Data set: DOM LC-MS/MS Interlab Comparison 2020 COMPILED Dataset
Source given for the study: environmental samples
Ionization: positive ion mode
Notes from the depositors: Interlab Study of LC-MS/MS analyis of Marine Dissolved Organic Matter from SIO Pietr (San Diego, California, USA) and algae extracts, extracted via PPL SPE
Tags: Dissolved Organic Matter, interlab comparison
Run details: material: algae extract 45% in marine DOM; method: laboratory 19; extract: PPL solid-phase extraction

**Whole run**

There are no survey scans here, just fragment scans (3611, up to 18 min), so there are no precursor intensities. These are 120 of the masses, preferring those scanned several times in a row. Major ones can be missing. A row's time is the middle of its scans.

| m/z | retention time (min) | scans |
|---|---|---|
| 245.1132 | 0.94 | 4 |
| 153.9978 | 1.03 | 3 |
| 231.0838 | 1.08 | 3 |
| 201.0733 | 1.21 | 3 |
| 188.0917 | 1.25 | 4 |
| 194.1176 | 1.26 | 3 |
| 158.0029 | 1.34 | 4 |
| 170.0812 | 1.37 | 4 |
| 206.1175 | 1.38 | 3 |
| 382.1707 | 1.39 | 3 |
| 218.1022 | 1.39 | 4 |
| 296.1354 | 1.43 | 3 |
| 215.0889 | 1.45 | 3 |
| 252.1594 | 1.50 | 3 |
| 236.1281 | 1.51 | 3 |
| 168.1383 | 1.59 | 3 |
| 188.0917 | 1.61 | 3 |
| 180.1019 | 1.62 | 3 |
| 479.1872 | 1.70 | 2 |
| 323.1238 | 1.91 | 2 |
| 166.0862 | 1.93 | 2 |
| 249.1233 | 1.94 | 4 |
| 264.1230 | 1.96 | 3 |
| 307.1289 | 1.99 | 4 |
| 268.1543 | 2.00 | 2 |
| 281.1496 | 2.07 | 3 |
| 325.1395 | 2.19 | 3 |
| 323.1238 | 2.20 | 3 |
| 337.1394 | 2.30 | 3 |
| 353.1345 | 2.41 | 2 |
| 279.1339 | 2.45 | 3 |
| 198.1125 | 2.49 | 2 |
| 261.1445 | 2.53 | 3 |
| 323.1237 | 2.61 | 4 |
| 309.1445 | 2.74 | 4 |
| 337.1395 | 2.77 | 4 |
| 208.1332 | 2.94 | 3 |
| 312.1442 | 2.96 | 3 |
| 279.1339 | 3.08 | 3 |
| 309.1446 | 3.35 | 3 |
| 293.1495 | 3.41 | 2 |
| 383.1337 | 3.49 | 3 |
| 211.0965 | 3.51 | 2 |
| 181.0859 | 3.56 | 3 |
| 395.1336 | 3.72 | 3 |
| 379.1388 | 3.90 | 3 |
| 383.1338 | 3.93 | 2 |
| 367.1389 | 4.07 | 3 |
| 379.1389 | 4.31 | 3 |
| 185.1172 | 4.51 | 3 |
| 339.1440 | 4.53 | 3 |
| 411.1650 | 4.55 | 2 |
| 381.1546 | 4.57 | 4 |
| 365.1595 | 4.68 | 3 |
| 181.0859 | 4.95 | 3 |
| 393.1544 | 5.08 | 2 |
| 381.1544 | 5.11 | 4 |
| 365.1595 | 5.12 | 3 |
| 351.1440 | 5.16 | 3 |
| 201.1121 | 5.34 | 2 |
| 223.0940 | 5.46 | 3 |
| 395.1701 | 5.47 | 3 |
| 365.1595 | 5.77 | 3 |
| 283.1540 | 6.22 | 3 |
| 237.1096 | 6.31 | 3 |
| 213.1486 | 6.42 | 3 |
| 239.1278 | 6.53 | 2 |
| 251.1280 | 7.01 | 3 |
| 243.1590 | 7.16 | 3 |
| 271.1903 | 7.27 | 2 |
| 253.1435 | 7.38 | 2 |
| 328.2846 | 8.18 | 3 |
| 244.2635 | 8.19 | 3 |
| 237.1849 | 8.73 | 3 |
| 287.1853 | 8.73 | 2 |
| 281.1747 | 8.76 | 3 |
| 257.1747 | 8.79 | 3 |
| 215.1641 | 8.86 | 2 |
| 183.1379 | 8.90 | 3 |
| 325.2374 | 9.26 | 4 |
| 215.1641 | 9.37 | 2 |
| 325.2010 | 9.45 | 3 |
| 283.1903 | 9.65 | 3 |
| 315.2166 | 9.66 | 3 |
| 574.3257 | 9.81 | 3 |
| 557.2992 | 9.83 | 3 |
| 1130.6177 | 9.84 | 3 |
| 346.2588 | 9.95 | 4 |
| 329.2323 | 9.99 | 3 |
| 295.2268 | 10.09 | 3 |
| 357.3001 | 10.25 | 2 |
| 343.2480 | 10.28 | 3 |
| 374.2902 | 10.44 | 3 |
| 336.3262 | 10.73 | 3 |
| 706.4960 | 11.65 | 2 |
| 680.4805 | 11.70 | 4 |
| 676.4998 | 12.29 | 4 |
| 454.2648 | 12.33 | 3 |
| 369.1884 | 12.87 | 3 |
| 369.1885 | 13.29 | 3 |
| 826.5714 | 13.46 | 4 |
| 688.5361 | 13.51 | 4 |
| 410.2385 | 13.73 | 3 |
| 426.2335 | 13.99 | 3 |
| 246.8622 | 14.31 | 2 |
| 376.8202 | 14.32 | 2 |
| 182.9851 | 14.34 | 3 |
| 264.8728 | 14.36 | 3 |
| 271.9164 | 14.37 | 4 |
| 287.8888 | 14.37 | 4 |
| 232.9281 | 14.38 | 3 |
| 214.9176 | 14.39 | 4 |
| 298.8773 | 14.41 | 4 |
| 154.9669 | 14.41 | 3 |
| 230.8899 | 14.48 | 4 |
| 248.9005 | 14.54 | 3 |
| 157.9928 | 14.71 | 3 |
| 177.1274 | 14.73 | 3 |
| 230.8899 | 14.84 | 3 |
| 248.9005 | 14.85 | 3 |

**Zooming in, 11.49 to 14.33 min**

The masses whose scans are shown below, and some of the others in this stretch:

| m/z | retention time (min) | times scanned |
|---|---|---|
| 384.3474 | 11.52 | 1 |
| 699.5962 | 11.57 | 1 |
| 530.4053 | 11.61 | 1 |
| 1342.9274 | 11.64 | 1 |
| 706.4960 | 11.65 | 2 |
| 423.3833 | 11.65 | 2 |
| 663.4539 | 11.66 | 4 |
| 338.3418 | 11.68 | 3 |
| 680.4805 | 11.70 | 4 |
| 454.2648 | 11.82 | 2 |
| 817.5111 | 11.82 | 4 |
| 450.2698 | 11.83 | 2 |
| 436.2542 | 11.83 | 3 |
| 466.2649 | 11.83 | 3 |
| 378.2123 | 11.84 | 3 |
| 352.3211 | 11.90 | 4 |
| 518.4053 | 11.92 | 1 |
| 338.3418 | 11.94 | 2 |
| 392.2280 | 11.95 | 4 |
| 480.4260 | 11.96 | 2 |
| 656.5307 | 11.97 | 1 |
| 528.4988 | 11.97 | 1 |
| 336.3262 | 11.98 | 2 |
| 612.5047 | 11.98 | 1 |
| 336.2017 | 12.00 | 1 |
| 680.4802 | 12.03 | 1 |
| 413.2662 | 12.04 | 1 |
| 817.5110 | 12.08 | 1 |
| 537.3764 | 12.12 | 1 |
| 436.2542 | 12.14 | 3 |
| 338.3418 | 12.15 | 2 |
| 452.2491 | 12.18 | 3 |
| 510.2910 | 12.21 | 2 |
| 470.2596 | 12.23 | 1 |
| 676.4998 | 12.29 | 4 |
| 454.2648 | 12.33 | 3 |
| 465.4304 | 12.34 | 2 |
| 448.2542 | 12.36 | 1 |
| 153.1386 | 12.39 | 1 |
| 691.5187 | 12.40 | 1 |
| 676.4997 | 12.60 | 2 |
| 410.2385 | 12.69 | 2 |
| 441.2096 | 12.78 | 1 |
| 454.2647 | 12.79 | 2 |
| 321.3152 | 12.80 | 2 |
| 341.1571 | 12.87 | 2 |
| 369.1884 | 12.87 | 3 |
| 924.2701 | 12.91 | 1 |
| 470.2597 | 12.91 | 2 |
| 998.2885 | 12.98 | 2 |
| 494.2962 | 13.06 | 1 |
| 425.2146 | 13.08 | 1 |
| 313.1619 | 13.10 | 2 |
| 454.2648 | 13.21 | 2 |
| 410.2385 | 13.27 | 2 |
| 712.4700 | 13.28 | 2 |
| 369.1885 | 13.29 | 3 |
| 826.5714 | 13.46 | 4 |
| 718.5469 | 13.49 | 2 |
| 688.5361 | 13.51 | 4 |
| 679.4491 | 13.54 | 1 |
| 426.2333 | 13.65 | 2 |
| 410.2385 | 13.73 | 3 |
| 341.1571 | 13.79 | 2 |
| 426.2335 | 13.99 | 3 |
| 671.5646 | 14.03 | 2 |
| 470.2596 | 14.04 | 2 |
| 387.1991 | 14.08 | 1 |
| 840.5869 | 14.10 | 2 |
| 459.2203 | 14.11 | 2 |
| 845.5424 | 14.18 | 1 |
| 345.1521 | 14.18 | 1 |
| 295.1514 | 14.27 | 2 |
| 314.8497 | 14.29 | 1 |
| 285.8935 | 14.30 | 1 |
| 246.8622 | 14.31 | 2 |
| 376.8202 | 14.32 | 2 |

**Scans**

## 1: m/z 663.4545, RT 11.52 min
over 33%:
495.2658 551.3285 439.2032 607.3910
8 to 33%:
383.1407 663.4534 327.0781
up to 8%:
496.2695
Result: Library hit: Tris(2,4-di-tert-butylphenyl)phosphate; C42H63O4P; [M+H]+; CC(C)(C)c1ccc(OP(=O)(Oc2ccc(C(C)(C)C)cc2C(C)(C)C)Oc2ccc(C(C)(C)C)cc2C(C)(C)C)c(C(C)(C)C)c1. Compound class: Organic acids and derivatives > Organic phosphoric acids and derivatives.
Peak assignments: m/z 383.1407 C22H24O4P+ | m/z 439.2032 C26H32O4P+ | m/z 495.2658 C30H40O4P+ | m/z 551.3285 C34H48O4P+ | m/z 607.3910 C38H56O4P+ (C4H8 lost) | m/z 663.4534 C42H64O4P+ (precursor)

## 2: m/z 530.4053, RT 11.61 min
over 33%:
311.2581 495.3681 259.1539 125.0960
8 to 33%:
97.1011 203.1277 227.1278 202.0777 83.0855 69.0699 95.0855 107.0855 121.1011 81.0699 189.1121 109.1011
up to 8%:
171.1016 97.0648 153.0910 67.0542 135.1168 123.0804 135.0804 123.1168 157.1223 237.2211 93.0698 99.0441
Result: C29H56NO7+; most likely C29H52O7 as [M+NH4]+. No structure assigned. Class: Glycerolipids.
Peak assignments: m/z 67.0542 C5H7+ | m/z 69.0699 C5H9+ | m/z 81.0699 C6H9+ | m/z 83.0855 C6H11+ | m/z 93.0698 C7H9+ | m/z 95.0855 C7H11+ | m/z 97.0648 C6H9O+ | m/z 97.1011 C7H13+ | m/z 107.0855 C8H11+ | m/z 109.1011 C8H13+ | m/z 125.0960 C8H13O+ | m/z 135.0804 C9H11O+ | m/z 135.1168 C10H15+ | m/z 153.0910 C9H13O2+ | m/z 157.1223 C9H17O2+ | m/z 171.1016 C9H15O3+ | m/z 189.1121 C9H17O4+ | m/z 203.1277 C10H19O4+ | m/z 227.1278 C12H19O4+ | m/z 237.2211 C16H29O+ | m/z 259.1539 C13H23O5+ | m/z 311.2581 C19H35O3+ | m/z 495.3681 C29H51O6+ (H2O + NH3 lost)

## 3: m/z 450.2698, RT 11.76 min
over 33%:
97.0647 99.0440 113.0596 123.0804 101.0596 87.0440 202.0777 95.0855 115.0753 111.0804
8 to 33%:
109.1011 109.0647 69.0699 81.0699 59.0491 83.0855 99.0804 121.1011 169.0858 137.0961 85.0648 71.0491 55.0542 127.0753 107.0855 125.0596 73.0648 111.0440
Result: C21H40NO9+; most likely C21H36O9 as [M+NH4]+. No structure assigned.
Peak assignments: m/z 55.0542 C4H7+ | m/z 59.0491 C3H7O+ | m/z 69.0699 C5H9+ | m/z 71.0491 C4H7O+ | m/z 73.0648 C4H9O+ | m/z 81.0699 C6H9+ | m/z 83.0855 C6H11+ | m/z 85.0648 C5H9O+ | m/z 87.0440 C4H7O2+ | m/z 95.0855 C7H11+ | m/z 97.0647 C6H9O+ | m/z 99.0440 C5H7O2+ | m/z 99.0804 C6H11O+ | m/z 101.0596 C5H9O2+ | m/z 107.0855 C8H11+ | m/z 109.0647 C7H9O+ | m/z 109.1011 C8H13+ | m/z 111.0440 C6H7O2+ | m/z 111.0804 C7H11O+ | m/z 113.0596 C6H9O2+ | m/z 115.0753 C6H11O2+ | m/z 125.0596 C7H9O2+ | m/z 127.0753 C7H11O2+ | m/z 169.0858 C9H13O3+

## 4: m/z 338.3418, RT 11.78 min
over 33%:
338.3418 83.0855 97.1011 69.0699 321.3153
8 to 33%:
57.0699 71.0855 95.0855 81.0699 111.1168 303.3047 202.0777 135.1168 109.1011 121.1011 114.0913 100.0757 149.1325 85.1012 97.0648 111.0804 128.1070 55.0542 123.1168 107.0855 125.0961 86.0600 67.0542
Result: [M+H]+ of FA 22:1 amide, C22H43NO; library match, given at the level the spectrum supports. Class: fatty acid amide.
Peak assignments: m/z 55.0542 C4H7+ | m/z 57.0699 C4H9+ | m/z 67.0542 C5H7+ | m/z 69.0699 C5H9+ | m/z 71.0855 C5H11+ | m/z 81.0699 C6H9+ | m/z 83.0855 C6H11+ | m/z 85.1012 C6H13+ | m/z 86.0600 C4H8NO+ | m/z 95.0855 C7H11+ | m/z 97.0648 C6H9O+ | m/z 97.1011 C7H13+ | m/z 100.0757 C5H10NO+ | m/z 107.0855 C8H11+ | m/z 109.1011 C8H13+ | m/z 111.0804 C7H11O+ | m/z 111.1168 C8H15+ | m/z 114.0913 C6H12NO+ | m/z 125.0961 C8H13O+ | m/z 128.1070 C7H14NO+ | m/z 135.1168 C10H15+ | m/z 149.1325 C11H17+ | m/z 303.3047 C22H39+ (H2O + NH3 lost) | m/z 321.3153 C22H41O+ (NH3 lost) | m/z 338.3418 C22H44NO+ (precursor)

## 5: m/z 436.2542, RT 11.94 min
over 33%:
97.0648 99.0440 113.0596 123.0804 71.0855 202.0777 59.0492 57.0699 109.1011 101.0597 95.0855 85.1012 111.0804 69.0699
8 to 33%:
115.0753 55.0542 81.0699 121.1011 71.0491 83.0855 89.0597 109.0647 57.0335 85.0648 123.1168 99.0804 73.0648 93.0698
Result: C20H38NO9+; most likely C20H34O9 as [M+NH4]+. No structure assigned.
Peak assignments: m/z 55.0542 C4H7+ | m/z 57.0335 C3H5O+ | m/z 57.0699 C4H9+ | m/z 59.0492 C3H7O+ | m/z 69.0699 C5H9+ | m/z 71.0491 C4H7O+ | m/z 71.0855 C5H11+ | m/z 73.0648 C4H9O+ | m/z 81.0699 C6H9+ | m/z 83.0855 C6H11+ | m/z 85.0648 C5H9O+ | m/z 85.1012 C6H13+ | m/z 89.0597 C4H9O2+ | m/z 93.0698 C7H9+ | m/z 95.0855 C7H11+ | m/z 97.0648 C6H9O+ | m/z 99.0440 C5H7O2+ | m/z 99.0804 C6H11O+ | m/z 101.0597 C5H9O2+ | m/z 109.0647 C7H9O+ | m/z 109.1011 C8H13+ | m/z 111.0804 C7H11O+ | m/z 113.0596 C6H9O2+ | m/z 115.0753 C6H11O2+

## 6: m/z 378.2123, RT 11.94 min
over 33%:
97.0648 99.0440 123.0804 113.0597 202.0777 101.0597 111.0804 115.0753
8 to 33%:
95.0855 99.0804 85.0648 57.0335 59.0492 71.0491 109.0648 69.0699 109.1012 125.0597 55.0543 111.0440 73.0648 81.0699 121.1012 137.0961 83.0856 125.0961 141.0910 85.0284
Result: Ion formula probably C17H32NO8+.
Peak assignments: m/z 55.0543 C4H7+ | m/z 57.0335 C3H5O+ | m/z 59.0492 C3H7O+ | m/z 69.0699 C5H9+ | m/z 71.0491 C4H7O+ | m/z 73.0648 C4H9O+ | m/z 81.0699 C6H9+ | m/z 83.0856 C6H11+ | m/z 85.0284 C4H5O2+ | m/z 85.0648 C5H9O+ | m/z 95.0855 C7H11+ | m/z 97.0648 C6H9O+ | m/z 99.0440 C5H7O2+ | m/z 99.0804 C6H11O+ | m/z 101.0597 C5H9O2+ | m/z 109.0648 C7H9O+ | m/z 109.1012 C8H13+ | m/z 111.0440 C6H7O2+ | m/z 111.0804 C7H11O+ | m/z 113.0597 C6H9O2+ | m/z 115.0753 C6H11O2+ | m/z 125.0597 C7H9O2+ | m/z 125.0961 C8H13O+ | m/z 141.0910 C8H13O2+

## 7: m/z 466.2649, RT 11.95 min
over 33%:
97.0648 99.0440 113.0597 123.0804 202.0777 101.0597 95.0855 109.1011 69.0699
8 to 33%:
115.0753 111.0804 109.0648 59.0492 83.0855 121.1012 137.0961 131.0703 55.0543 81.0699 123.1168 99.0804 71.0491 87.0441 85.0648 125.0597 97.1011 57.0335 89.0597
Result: C21H40NO10+; most likely C21H36O10 as [M+NH4]+. No structure assigned.
Peak assignments: m/z 55.0543 C4H7+ | m/z 57.0335 C3H5O+ | m/z 59.0492 C3H7O+ | m/z 69.0699 C5H9+ | m/z 71.0491 C4H7O+ | m/z 81.0699 C6H9+ | m/z 83.0855 C6H11+ | m/z 85.0648 C5H9O+ | m/z 87.0441 C4H7O2+ | m/z 89.0597 C4H9O2+ | m/z 95.0855 C7H11+ | m/z 97.0648 C6H9O+ | m/z 97.1011 C7H13+ | m/z 99.0440 C5H7O2+ | m/z 99.0804 C6H11O+ | m/z 101.0597 C5H9O2+ | m/z 109.0648 C7H9O+ | m/z 109.1011 C8H13+ | m/z 111.0804 C7H11O+ | m/z 113.0597 C6H9O2+ | m/z 115.0753 C6H11O2+ | m/z 125.0597 C7H9O2+ | m/z 131.0703 C6H11O3+

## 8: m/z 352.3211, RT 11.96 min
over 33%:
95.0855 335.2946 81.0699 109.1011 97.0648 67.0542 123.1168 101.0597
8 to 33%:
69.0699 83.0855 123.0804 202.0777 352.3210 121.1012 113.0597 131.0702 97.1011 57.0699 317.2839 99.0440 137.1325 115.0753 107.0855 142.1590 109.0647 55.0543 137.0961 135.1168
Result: C22H42NO2+; most likely C22H38O2 as [M+NH4]+. No structure assigned. Class: Fatty Acyls.
Peak assignments: m/z 55.0543 C4H7+ | m/z 57.0699 C4H9+ | m/z 67.0542 C5H7+ | m/z 69.0699 C5H9+ | m/z 81.0699 C6H9+ | m/z 83.0855 C6H11+ | m/z 95.0855 C7H11+ | m/z 97.0648 C6H9O+ | m/z 97.1011 C7H13+ | m/z 99.0440 C5H7O2+ | m/z 101.0597 C5H9O2+ | m/z 107.0855 C8H11+ | m/z 109.0647 C7H9O+ | m/z 109.1011 C8H13+ | m/z 113.0597 C6H9O2+ | m/z 115.0753 C6H11O2+ | m/z 135.1168 C10H15+ | m/z 137.1325 C10H17+ | m/z 317.2839 C22H37O+ (H2O + NH3 lost) | m/z 335.2946 C22H39O2+ (NH3 lost) | m/z 352.3210 C22H42NO2+ (precursor)

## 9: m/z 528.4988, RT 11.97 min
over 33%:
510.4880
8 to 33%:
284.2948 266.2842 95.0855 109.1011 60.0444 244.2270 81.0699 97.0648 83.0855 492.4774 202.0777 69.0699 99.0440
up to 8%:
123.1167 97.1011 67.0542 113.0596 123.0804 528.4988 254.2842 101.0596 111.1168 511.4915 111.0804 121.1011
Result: C32H66NO4+; most likely C32H65NO4 as [M+H]+. No structure assigned.
Peak assignments: m/z 60.0444 C2H6NO+ | m/z 67.0542 C5H7+ | m/z 69.0699 C5H9+ | m/z 81.0699 C6H9+ | m/z 83.0855 C6H11+ | m/z 95.0855 C7H11+ | m/z 97.0648 C6H9O+ | m/z 97.1011 C7H13+ | m/z 99.0440 C5H7O2+ | m/z 101.0596 C5H9O2+ | m/z 109.1011 C8H13+ | m/z 111.1168 C8H15+ | m/z 113.0596 C6H9O2+ | m/z 244.2270 C14H30NO2+ | m/z 254.2842 C17H36N+ | m/z 266.2842 C18H36N+ | m/z 284.2948 C18H38NO+ | m/z 492.4774 C32H62NO2+ (2 H2O lost) | m/z 510.4880 C32H64NO3+ (H2O lost) | m/z 528.4988 C32H66NO4+ (precursor)

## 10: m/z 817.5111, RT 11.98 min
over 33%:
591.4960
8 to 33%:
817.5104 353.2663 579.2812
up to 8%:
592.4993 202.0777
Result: A weak lead: SQDG 32:0, C41H78O12S, [M+Na]+.
Peak assignments: m/z 353.2663 C19H38NaO4+ | m/z 579.2812 C25H48NaO11S+ | m/z 591.4960 C35H68NaO5+ | m/z 817.5104 C41H78NaO12S+ (precursor)

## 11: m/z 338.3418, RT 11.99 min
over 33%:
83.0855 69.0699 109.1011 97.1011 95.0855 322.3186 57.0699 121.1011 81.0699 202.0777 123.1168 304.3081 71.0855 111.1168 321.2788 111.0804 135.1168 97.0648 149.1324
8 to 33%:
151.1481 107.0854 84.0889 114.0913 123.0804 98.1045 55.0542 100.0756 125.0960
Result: A weak lead: FA 22:1 amide, C22H43NO, [M+H]+.
Peak assignments: m/z 55.0542 C4H7+ | m/z 57.0699 C4H9+ | m/z 69.0699 C5H9+ | m/z 71.0855 C5H11+ | m/z 81.0699 C6H9+ | m/z 83.0855 C6H11+ | m/z 95.0855 C7H11+ | m/z 97.0648 C6H9O+ | m/z 97.1011 C7H13+ | m/z 100.0756 C5H10NO+ | m/z 107.0854 C8H11+ | m/z 109.1011 C8H13+ | m/z 111.0804 C7H11O+ | m/z 111.1168 C8H15+ | m/z 114.0913 C6H12NO+ | m/z 125.0960 C8H13O+ | m/z 135.1168 C10H15+ | m/z 149.1324 C11H17+ | m/z 151.1481 C11H19+

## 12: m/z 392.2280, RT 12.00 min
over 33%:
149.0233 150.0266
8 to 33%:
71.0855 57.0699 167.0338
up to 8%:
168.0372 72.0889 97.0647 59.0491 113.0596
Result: C18H34NO8+; most likely C18H30O8 as [M+NH4]+. No structure assigned. This scan alone may not settle the call.
Peak assignments: m/z 57.0699 C4H9+ | m/z 71.0855 C5H11+ | m/z 97.0647 C6H9O+ | m/z 149.0233 C8H5O3+ | m/z 167.0338 C8H7O4+
Possible structures for C18H30O8 [M+NH4]+ (probability): CC(OCC1CO1)C(OCC1CO1)C(OCC1CO1)C(C)OCC1CO1: 7% | C(OCC(COCC1CO1)C(COCC1CO1)COCC1CO1)C1CO1: 4% | something else: 89%

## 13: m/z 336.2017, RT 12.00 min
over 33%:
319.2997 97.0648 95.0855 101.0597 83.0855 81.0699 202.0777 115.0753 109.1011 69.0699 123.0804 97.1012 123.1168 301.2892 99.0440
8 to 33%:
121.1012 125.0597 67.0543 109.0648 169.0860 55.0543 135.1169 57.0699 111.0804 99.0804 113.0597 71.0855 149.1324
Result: C15H30NO7+; most likely C15H26O7 as [M+NH4]+. No structure assigned.
Peak assignments: m/z 55.0543 C4H7+ | m/z 57.0699 C4H9+ | m/z 67.0543 C5H7+ | m/z 69.0699 C5H9+ | m/z 71.0855 C5H11+ | m/z 81.0699 C6H9+ | m/z 83.0855 C6H11+ | m/z 95.0855 C7H11+ | m/z 97.0648 C6H9O+ | m/z 97.1012 C7H13+ | m/z 99.0440 C5H7O2+ | m/z 99.0804 C6H11O+ | m/z 101.0597 C5H9O2+ | m/z 109.0648 C7H9O+ | m/z 109.1011 C8H13+ | m/z 111.0804 C7H11O+ | m/z 113.0597 C6H9O2+ | m/z 115.0753 C6H11O2+ | m/z 125.0597 C7H9O2+ | m/z 135.1169 C10H15+ | m/z 149.1324 C11H17+ | m/z 169.0860 C9H13O3+

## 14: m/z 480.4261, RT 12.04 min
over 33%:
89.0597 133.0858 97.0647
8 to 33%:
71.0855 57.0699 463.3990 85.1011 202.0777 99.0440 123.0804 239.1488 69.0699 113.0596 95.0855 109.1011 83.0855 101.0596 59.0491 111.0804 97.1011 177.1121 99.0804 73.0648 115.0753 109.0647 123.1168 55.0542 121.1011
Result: Tentatively 2-[2-[2-[2-(2-hexadecoxyethoxy)ethoxy]ethoxy]ethoxy]ethanol, CCCCCCCCCCCCCCCCOCCOCCOCCOCCOCCO or a related isomer (C26H54O6, [M+NH4]+).
Peak assignments: m/z 55.0542 C4H7+ | m/z 57.0699 C4H9+ | m/z 59.0491 C3H7O+ | m/z 69.0699 C5H9+ | m/z 71.0855 C5H11+ | m/z 73.0648 C4H9O+ | m/z 83.0855 C6H11+ | m/z 85.1011 C6H13+ | m/z 95.0855 C7H11+ | m/z 97.0647 C6H9O+ | m/z 97.1011 C7H13+ | m/z 99.0440 C5H7O2+ | m/z 99.0804 C6H11O+ | m/z 101.0596 C5H9O2+ | m/z 109.0647 C7H9O+ | m/z 109.1011 C8H13+ | m/z 111.0804 C7H11O+ | m/z 113.0596 C6H9O2+ | m/z 115.0753 C6H11O2+ | m/z 239.1488 C10H23O6+ | m/z 463.3990 C26H55O6+ (NH3 lost)
Possible structures for C26H54O6 [M+NH4]+ (probability): 2-[2-[2-[2-(2-hexadecoxyethoxy)ethoxy]ethoxy]ethoxy]ethanol, CCCCCCCCCCCCCCCCOCCOCCOCCOCCOCCO: 41% | something else: 59%

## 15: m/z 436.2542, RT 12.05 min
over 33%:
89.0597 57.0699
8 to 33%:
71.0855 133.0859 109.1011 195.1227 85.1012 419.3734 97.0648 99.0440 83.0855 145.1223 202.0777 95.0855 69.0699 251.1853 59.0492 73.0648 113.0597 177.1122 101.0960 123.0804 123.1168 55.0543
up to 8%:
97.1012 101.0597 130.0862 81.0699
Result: C20H38NO9+; most likely C20H34O9 as [M+NH4]+. No structure assigned. This scan alone may not settle the call.
Peak assignments: m/z 55.0543 C4H7+ | m/z 57.0699 C4H9+ | m/z 59.0492 C3H7O+ | m/z 69.0699 C5H9+ | m/z 71.0855 C5H11+ | m/z 73.0648 C4H9O+ | m/z 81.0699 C6H9+ | m/z 83.0855 C6H11+ | m/z 85.1012 C6H13+ | m/z 89.0597 C4H9O2+ | m/z 95.0855 C7H11+ | m/z 97.0648 C6H9O+ | m/z 97.1012 C7H13+ | m/z 99.0440 C5H7O2+ | m/z 101.0597 C5H9O2+ | m/z 101.0960 C6H13O+ | m/z 109.1011 C8H13+ | m/z 113.0597 C6H9O2+ | m/z 133.0859 C6H13O3+ | m/z 145.1223 C8H17O2+ | m/z 177.1122 C8H17O4+ | m/z 195.1227 C8H19O5+ | m/z 251.1853 C12H27O5+

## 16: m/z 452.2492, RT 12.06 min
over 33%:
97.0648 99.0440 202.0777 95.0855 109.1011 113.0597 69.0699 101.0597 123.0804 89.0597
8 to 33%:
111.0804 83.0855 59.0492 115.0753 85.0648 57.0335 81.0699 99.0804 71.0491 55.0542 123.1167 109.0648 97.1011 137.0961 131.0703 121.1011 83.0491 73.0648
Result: Ion formula probably C20H38NO10+. This ion alone may not settle the call.
Peak assignments: m/z 55.0542 C4H7+ | m/z 57.0335 C3H5O+ | m/z 59.0492 C3H7O+ | m/z 69.0699 C5H9+ | m/z 71.0491 C4H7O+ | m/z 73.0648 C4H9O+ | m/z 81.0699 C6H9+ | m/z 83.0491 C5H7O+ | m/z 83.0855 C6H11+ | m/z 85.0648 C5H9O+ | m/z 89.0597 C4H9O2+ | m/z 95.0855 C7H11+ | m/z 97.0648 C6H9O+ | m/z 97.1011 C7H13+ | m/z 99.0440 C5H7O2+ | m/z 99.0804 C6H11O+ | m/z 101.0597 C5H9O2+ | m/z 109.0648 C7H9O+ | m/z 109.1011 C8H13+ | m/z 111.0804 C7H11O+ | m/z 113.0597 C6H9O2+ | m/z 115.0753 C6H11O2+ | m/z 131.0703 C6H11O3+

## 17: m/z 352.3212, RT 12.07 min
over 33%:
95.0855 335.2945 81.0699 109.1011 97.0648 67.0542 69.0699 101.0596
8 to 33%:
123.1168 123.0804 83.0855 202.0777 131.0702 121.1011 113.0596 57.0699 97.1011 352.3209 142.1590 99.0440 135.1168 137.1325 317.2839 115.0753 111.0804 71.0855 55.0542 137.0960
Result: C22H42NO2+; most likely C22H38O2 as [M+NH4]+. No structure assigned. Class: Fatty Acyls.
Peak assignments: m/z 55.0542 C4H7+ | m/z 57.0699 C4H9+ | m/z 67.0542 C5H7+ | m/z 69.0699 C5H9+ | m/z 71.0855 C5H11+ | m/z 81.0699 C6H9+ | m/z 83.0855 C6H11+ | m/z 95.0855 C7H11+ | m/z 97.0648 C6H9O+ | m/z 97.1011 C7H13+ | m/z 99.0440 C5H7O2+ | m/z 101.0596 C5H9O2+ | m/z 109.1011 C8H13+ | m/z 111.0804 C7H11O+ | m/z 113.0596 C6H9O2+ | m/z 115.0753 C6H11O2+ | m/z 135.1168 C10H15+ | m/z 137.1325 C10H17+ | m/z 317.2839 C22H37O+ (H2O + NH3 lost) | m/z 335.2945 C22H39O2+ (NH3 lost) | m/z 352.3209 C22H42NO2+ (precursor)

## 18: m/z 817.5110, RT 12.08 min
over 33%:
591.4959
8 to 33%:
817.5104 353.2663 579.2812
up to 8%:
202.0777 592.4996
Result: A weak lead: SQDG 32:0, C41H78O12S, [M+Na]+.
Peak assignments: m/z 353.2663 C19H38NaO4+ | m/z 579.2812 C25H48NaO11S+ | m/z 591.4959 C35H68NaO5+ | m/z 817.5104 C41H78NaO12S+ (precursor)

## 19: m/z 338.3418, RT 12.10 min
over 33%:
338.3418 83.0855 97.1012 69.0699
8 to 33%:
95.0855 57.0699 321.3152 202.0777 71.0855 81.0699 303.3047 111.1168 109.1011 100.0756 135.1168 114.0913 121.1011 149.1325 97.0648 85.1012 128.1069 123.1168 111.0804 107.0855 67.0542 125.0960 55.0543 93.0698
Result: C22H44NO+; most likely C22H43NO as [M+H]+. No structure assigned. Class: Fatty Acyls.
Peak assignments: m/z 55.0543 C4H7+ | m/z 57.0699 C4H9+ | m/z 67.0542 C5H7+ | m/z 69.0699 C5H9+ | m/z 71.0855 C5H11+ | m/z 81.0699 C6H9+ | m/z 83.0855 C6H11+ | m/z 85.1012 C6H13+ | m/z 93.0698 C7H9+ | m/z 95.0855 C7H11+ | m/z 97.0648 C6H9O+ | m/z 97.1012 C7H13+ | m/z 100.0756 C5H10NO+ | m/z 107.0855 C8H11+ | m/z 109.1011 C8H13+ | m/z 111.0804 C7H11O+ | m/z 111.1168 C8H15+ | m/z 114.0913 C6H12NO+ | m/z 125.0960 C8H13O+ | m/z 128.1069 C7H14NO+ | m/z 135.1168 C10H15+ | m/z 149.1325 C11H17+ | m/z 303.3047 C22H39+ (H2O + NH3 lost) | m/z 321.3152 C22H41O+ (NH3 lost) | m/z 338.3418 C22H44NO+ (precursor)

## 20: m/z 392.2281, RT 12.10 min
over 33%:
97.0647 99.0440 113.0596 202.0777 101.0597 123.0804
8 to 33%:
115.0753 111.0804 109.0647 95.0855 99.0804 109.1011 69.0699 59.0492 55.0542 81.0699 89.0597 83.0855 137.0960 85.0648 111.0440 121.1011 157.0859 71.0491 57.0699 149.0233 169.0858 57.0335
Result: C18H34NO8+; most likely C18H30O8 as [M+NH4]+. No structure assigned.
Peak assignments: m/z 55.0542 C4H7+ | m/z 57.0335 C3H5O+ | m/z 57.0699 C4H9+ | m/z 59.0492 C3H7O+ | m/z 69.0699 C5H9+ | m/z 71.0491 C4H7O+ | m/z 81.0699 C6H9+ | m/z 83.0855 C6H11+ | m/z 85.0648 C5H9O+ | m/z 89.0597 C4H9O2+ | m/z 95.0855 C7H11+ | m/z 97.0647 C6H9O+ | m/z 99.0440 C5H7O2+ | m/z 99.0804 C6H11O+ | m/z 101.0597 C5H9O2+ | m/z 109.0647 C7H9O+ | m/z 109.1011 C8H13+ | m/z 111.0440 C6H7O2+ | m/z 111.0804 C7H11O+ | m/z 113.0596 C6H9O2+ | m/z 115.0753 C6H11O2+ | m/z 149.0233 C8H5O3+ | m/z 157.0859 C8H13O3+ | m/z 169.0858 C9H13O3+

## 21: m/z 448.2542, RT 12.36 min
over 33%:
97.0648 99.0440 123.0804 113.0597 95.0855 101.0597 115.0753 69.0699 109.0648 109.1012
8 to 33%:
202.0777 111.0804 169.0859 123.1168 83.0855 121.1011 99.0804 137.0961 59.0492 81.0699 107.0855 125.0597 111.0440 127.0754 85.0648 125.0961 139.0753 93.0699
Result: Ion formula probably C21H38NO9+. This ion alone may not settle the call.
Peak assignments: m/z 59.0492 C3H7O+ | m/z 69.0699 C5H9+ | m/z 81.0699 C6H9+ | m/z 83.0855 C6H11+ | m/z 85.0648 C5H9O+ | m/z 93.0699 C7H9+ | m/z 95.0855 C7H11+ | m/z 97.0648 C6H9O+ | m/z 99.0440 C5H7O2+ | m/z 99.0804 C6H11O+ | m/z 101.0597 C5H9O2+ | m/z 107.0855 C8H11+ | m/z 109.0648 C7H9O+ | m/z 109.1012 C8H13+ | m/z 111.0440 C6H7O2+ | m/z 111.0804 C7H11O+ | m/z 113.0597 C6H9O2+ | m/z 115.0753 C6H11O2+ | m/z 125.0597 C7H9O2+ | m/z 125.0961 C8H13O+ | m/z 127.0754 C7H11O2+ | m/z 139.0753 C8H11O2+ | m/z 169.0859 C9H13O3+

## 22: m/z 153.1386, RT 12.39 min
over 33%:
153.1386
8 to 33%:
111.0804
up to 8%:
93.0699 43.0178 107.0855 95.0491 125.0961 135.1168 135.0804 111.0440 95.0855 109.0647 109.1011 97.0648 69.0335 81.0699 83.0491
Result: Composition C9H17N2+; not identified further. This ion alone may not settle the call.

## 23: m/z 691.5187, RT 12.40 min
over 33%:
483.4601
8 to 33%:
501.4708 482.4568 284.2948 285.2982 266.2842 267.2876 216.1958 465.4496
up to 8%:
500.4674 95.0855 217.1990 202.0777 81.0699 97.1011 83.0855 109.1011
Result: Ion formula probably C37H72NO10+. What was isolated is the M+1 isotope of that ion.

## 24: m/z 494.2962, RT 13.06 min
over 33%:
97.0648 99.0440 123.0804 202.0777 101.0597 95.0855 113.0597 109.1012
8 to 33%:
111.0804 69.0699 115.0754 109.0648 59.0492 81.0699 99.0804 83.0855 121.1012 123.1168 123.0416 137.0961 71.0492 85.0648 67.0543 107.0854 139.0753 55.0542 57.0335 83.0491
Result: C23H44NO10+; most likely C23H40O10 as [M+NH4]+. No structure assigned.
Peak assignments: m/z 55.0542 C4H7+ | m/z 57.0335 C3H5O+ | m/z 59.0492 C3H7O+ | m/z 67.0543 C5H7+ | m/z 69.0699 C5H9+ | m/z 71.0492 C4H7O+ | m/z 81.0699 C6H9+ | m/z 83.0491 C5H7O+ | m/z 83.0855 C6H11+ | m/z 85.0648 C5H9O+ | m/z 95.0855 C7H11+ | m/z 97.0648 C6H9O+ | m/z 99.0440 C5H7O2+ | m/z 99.0804 C6H11O+ | m/z 101.0597 C5H9O2+ | m/z 107.0854 C8H11+ | m/z 109.0648 C7H9O+ | m/z 109.1012 C8H13+ | m/z 111.0804 C7H11O+ | m/z 113.0597 C6H9O2+ | m/z 115.0754 C6H11O2+ | m/z 139.0753 C8H11O2+

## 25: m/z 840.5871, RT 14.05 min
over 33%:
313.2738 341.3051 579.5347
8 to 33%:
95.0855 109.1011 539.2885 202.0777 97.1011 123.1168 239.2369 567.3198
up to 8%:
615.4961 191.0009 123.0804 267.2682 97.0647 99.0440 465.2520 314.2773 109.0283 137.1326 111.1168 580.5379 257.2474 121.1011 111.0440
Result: SQDG 16:0_18:0, C43H82O12S, [M+NH4]+; sulfoquinovosyldiacylglycerol by its class-specific fragments.
Peak assignments: m/z 95.0855 C7H11+ | m/z 97.0647 C6H9O+ | m/z 97.1011 C7H13+ | m/z 99.0440 C5H7O2+ | m/z 109.0283 C6H5O2+ | m/z 109.1011 C8H13+ | m/z 111.1168 C8H15+ | m/z 137.1326 C10H17+ | m/z 191.0009 C6H7O5S+ | m/z 239.2369 C16H31O+ | m/z 267.2682 C18H35O+ | m/z 313.2738 C19H37O3+ | m/z 341.3051 C21H41O3+ | m/z 465.2520 C22H41O8S+ | m/z 539.2885 C25H47O10S+ | m/z 567.3198 C27H51O10S+ | m/z 579.5347 C37H71O4+

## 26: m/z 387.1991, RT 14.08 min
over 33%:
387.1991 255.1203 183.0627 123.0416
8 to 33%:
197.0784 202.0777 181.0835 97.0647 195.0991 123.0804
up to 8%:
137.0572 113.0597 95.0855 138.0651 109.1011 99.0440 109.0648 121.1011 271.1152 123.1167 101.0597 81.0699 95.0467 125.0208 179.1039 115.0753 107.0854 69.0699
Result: C17H32NaO8+; most likely C17H32O8 as [M+Na]+. No structure assigned.
Peak assignments: m/z 69.0699 C5H9+ | m/z 81.0699 C6H9+ | m/z 95.0467 C4H8NaO+ | m/z 95.0855 C7H11+ | m/z 97.0647 C6H9O+ | m/z 99.0440 C5H7O2+ | m/z 101.0597 C5H9O2+ | m/z 107.0854 C8H11+ | m/z 109.0648 C7H9O+ | m/z 109.1011 C8H13+ | m/z 113.0597 C6H9O2+ | m/z 115.0753 C6H11O2+ | m/z 123.0416 C5H8NaO2+ | m/z 125.0208 C4H6NaO3+ | m/z 137.0572 C6H10NaO2+ | m/z 179.1039 C9H16NaO2+ | m/z 181.0835 C8H14NaO3+ | m/z 183.0627 C7H12NaO4+ | m/z 195.0991 C9H16NaO3+ | m/z 197.0784 C8H14NaO4+ | m/z 255.1203 C11H20NaO5+ | m/z 271.1152 C11H20NaO6+ | m/z 387.1991 C17H32NaO8+ (precursor)

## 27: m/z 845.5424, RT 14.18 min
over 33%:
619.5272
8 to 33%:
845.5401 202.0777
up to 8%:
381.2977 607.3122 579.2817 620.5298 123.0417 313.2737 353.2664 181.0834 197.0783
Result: Elutes with scan 25, and the two masses fit one molecule, C43H82O12S, as [M+NH4]+ there and [M+Na]+ here. Likely the lipid SQDG 34:0 (C43H82O12S, [M+Na]+). This ion alone may not settle the call.
Peak assignments: m/z 123.0417 C5H8NaO2+ | m/z 181.0834 C8H14NaO3+ | m/z 313.2737 C19H37O3+ | m/z 353.2664 C19H38NaO4+ | m/z 381.2977 C21H42NaO4+ | m/z 607.3122 C27H52NaO11S+ | m/z 619.5272 C37H72NaO5+ | m/z 845.5401 C43H82NaO12S+ (precursor)

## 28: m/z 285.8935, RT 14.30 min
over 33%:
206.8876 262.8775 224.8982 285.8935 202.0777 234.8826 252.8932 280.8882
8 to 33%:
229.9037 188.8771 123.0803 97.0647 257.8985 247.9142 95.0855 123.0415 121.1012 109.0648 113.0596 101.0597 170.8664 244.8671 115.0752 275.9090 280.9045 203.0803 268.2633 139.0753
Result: Losses from the precursor: CO to 257.8985.

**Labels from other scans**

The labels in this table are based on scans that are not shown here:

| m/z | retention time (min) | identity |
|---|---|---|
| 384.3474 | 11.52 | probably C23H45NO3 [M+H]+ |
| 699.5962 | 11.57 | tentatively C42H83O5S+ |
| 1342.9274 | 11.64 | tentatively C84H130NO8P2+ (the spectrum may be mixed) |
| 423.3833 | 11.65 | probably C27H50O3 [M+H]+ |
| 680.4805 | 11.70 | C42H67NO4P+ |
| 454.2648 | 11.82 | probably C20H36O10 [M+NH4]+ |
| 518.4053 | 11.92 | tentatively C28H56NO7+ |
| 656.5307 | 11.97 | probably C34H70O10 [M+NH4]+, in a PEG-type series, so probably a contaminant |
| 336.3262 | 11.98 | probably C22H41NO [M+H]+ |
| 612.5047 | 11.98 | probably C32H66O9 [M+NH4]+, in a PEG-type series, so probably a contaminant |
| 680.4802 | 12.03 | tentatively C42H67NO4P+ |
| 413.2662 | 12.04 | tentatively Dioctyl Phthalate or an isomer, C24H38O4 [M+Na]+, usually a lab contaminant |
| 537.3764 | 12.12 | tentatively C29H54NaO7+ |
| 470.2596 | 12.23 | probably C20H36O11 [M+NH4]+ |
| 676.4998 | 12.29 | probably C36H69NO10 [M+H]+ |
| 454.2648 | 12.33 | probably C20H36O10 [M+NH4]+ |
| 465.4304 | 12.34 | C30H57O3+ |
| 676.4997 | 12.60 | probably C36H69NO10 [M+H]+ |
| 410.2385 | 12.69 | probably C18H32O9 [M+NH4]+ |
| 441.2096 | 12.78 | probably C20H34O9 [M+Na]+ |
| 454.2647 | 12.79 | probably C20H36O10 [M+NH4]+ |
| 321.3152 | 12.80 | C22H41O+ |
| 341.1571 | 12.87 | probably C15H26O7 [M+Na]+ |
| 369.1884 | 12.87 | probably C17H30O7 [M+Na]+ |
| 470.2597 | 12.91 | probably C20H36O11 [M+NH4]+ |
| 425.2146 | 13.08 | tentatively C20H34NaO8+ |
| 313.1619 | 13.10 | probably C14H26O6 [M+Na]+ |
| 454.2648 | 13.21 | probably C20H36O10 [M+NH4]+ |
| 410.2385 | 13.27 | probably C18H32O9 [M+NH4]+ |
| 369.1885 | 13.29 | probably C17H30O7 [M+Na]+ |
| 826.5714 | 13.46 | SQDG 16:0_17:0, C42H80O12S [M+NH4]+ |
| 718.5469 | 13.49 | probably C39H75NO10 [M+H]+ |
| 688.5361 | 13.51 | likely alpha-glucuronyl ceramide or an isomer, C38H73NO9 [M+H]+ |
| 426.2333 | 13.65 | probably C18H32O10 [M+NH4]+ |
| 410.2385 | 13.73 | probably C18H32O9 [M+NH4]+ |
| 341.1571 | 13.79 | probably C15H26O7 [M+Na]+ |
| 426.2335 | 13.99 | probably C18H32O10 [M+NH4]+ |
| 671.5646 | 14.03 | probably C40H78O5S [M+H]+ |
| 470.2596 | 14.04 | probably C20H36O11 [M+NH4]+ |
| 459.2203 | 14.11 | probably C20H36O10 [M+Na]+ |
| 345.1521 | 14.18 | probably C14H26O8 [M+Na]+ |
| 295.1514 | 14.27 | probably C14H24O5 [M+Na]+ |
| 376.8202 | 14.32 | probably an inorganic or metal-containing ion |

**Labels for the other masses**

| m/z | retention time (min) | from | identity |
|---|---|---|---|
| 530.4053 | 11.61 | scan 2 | probably C29H52O7 [M+NH4]+ |
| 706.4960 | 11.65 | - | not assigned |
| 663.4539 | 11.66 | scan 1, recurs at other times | putatively Tris(2,4-di-tert-butylphenyl)phosphate, C42H63O4P [M+H]+, usually a lab contaminant (perhaps background, or a peak's tail) |
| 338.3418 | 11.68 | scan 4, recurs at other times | putatively FA 22:1 amide, C22H43NO [M+H]+, usually a lab contaminant (perhaps background, or a peak's tail) |
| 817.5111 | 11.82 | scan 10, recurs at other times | tentatively SQDG 32:0, C41H78O12S [M+Na]+ (perhaps background, or a peak's tail) |
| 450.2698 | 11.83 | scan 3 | probably C21H36O9 [M+NH4]+ |
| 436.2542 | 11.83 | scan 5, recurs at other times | probably C20H34O9 [M+NH4]+ (perhaps background, or a peak's tail) |
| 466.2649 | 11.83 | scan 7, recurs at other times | probably C21H36O10 [M+NH4]+ (perhaps background, or a peak's tail) |
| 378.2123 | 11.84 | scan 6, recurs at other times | tentatively C17H32NO8+ (perhaps background, or a peak's tail) |
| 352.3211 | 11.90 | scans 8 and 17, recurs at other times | probably C22H38O2 [M+NH4]+ (perhaps background, or a peak's tail) |
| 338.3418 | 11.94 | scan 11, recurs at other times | tentatively FA 22:1 amide, C22H43NO [M+H]+, usually a lab contaminant (perhaps background, or a peak's tail) |
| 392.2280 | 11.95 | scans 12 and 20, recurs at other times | probably C18H30O8 [M+NH4]+ (perhaps background, or a peak's tail) |
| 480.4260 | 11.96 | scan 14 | tentatively 2-[2-[2-[2-(2-hexadecoxyethoxy)ethoxy]ethoxy]ethoxy]ethanol or an isomer, C26H54O6 [M+NH4]+, usually a lab contaminant |
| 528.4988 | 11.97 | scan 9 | probably C32H65NO4 [M+H]+ |
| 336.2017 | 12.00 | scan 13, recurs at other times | probably C15H26O7 [M+NH4]+ (perhaps background, or a peak's tail) |
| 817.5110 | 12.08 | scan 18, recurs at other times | tentatively SQDG 32:0, C41H78O12S [M+Na]+ (perhaps background, or a peak's tail) |
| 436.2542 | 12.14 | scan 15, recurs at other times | probably C20H34O9 [M+NH4]+ (perhaps background, or a peak's tail) |
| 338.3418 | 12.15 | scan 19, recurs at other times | probably C22H43NO [M+H]+ (perhaps background, or a peak's tail) |
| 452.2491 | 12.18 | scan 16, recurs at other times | tentatively C20H38NO10+ (perhaps background, or a peak's tail) |
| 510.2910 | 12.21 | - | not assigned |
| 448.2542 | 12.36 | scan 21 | tentatively C21H38NO9+ |
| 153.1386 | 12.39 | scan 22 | probably C9H17N2+ |
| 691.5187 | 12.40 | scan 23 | perhaps an isotope peak of C37H72NO10+ |
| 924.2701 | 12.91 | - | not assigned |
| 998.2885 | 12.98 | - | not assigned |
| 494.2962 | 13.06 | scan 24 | probably C23H40O10 [M+NH4]+ |
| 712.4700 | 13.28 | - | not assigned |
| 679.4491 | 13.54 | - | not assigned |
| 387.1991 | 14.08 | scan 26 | probably C17H32O8 [M+Na]+ |
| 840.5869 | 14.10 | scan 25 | SQDG 16:0_18:0, C43H82O12S [M+NH4]+ |
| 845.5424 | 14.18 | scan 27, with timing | probably [M+Na]+ of the molecule that gives 840.5869 (SQDG 16:0_18:0) |
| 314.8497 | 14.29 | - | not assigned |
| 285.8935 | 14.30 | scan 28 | not assigned |
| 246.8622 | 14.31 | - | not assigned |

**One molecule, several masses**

- At 14.10 min, 2 masses probably come from one molecule, SQDG 16:0_18:0 (C43H82O12S): 840.5869 [M+NH4]+ and 845.5424 [M+Na]+.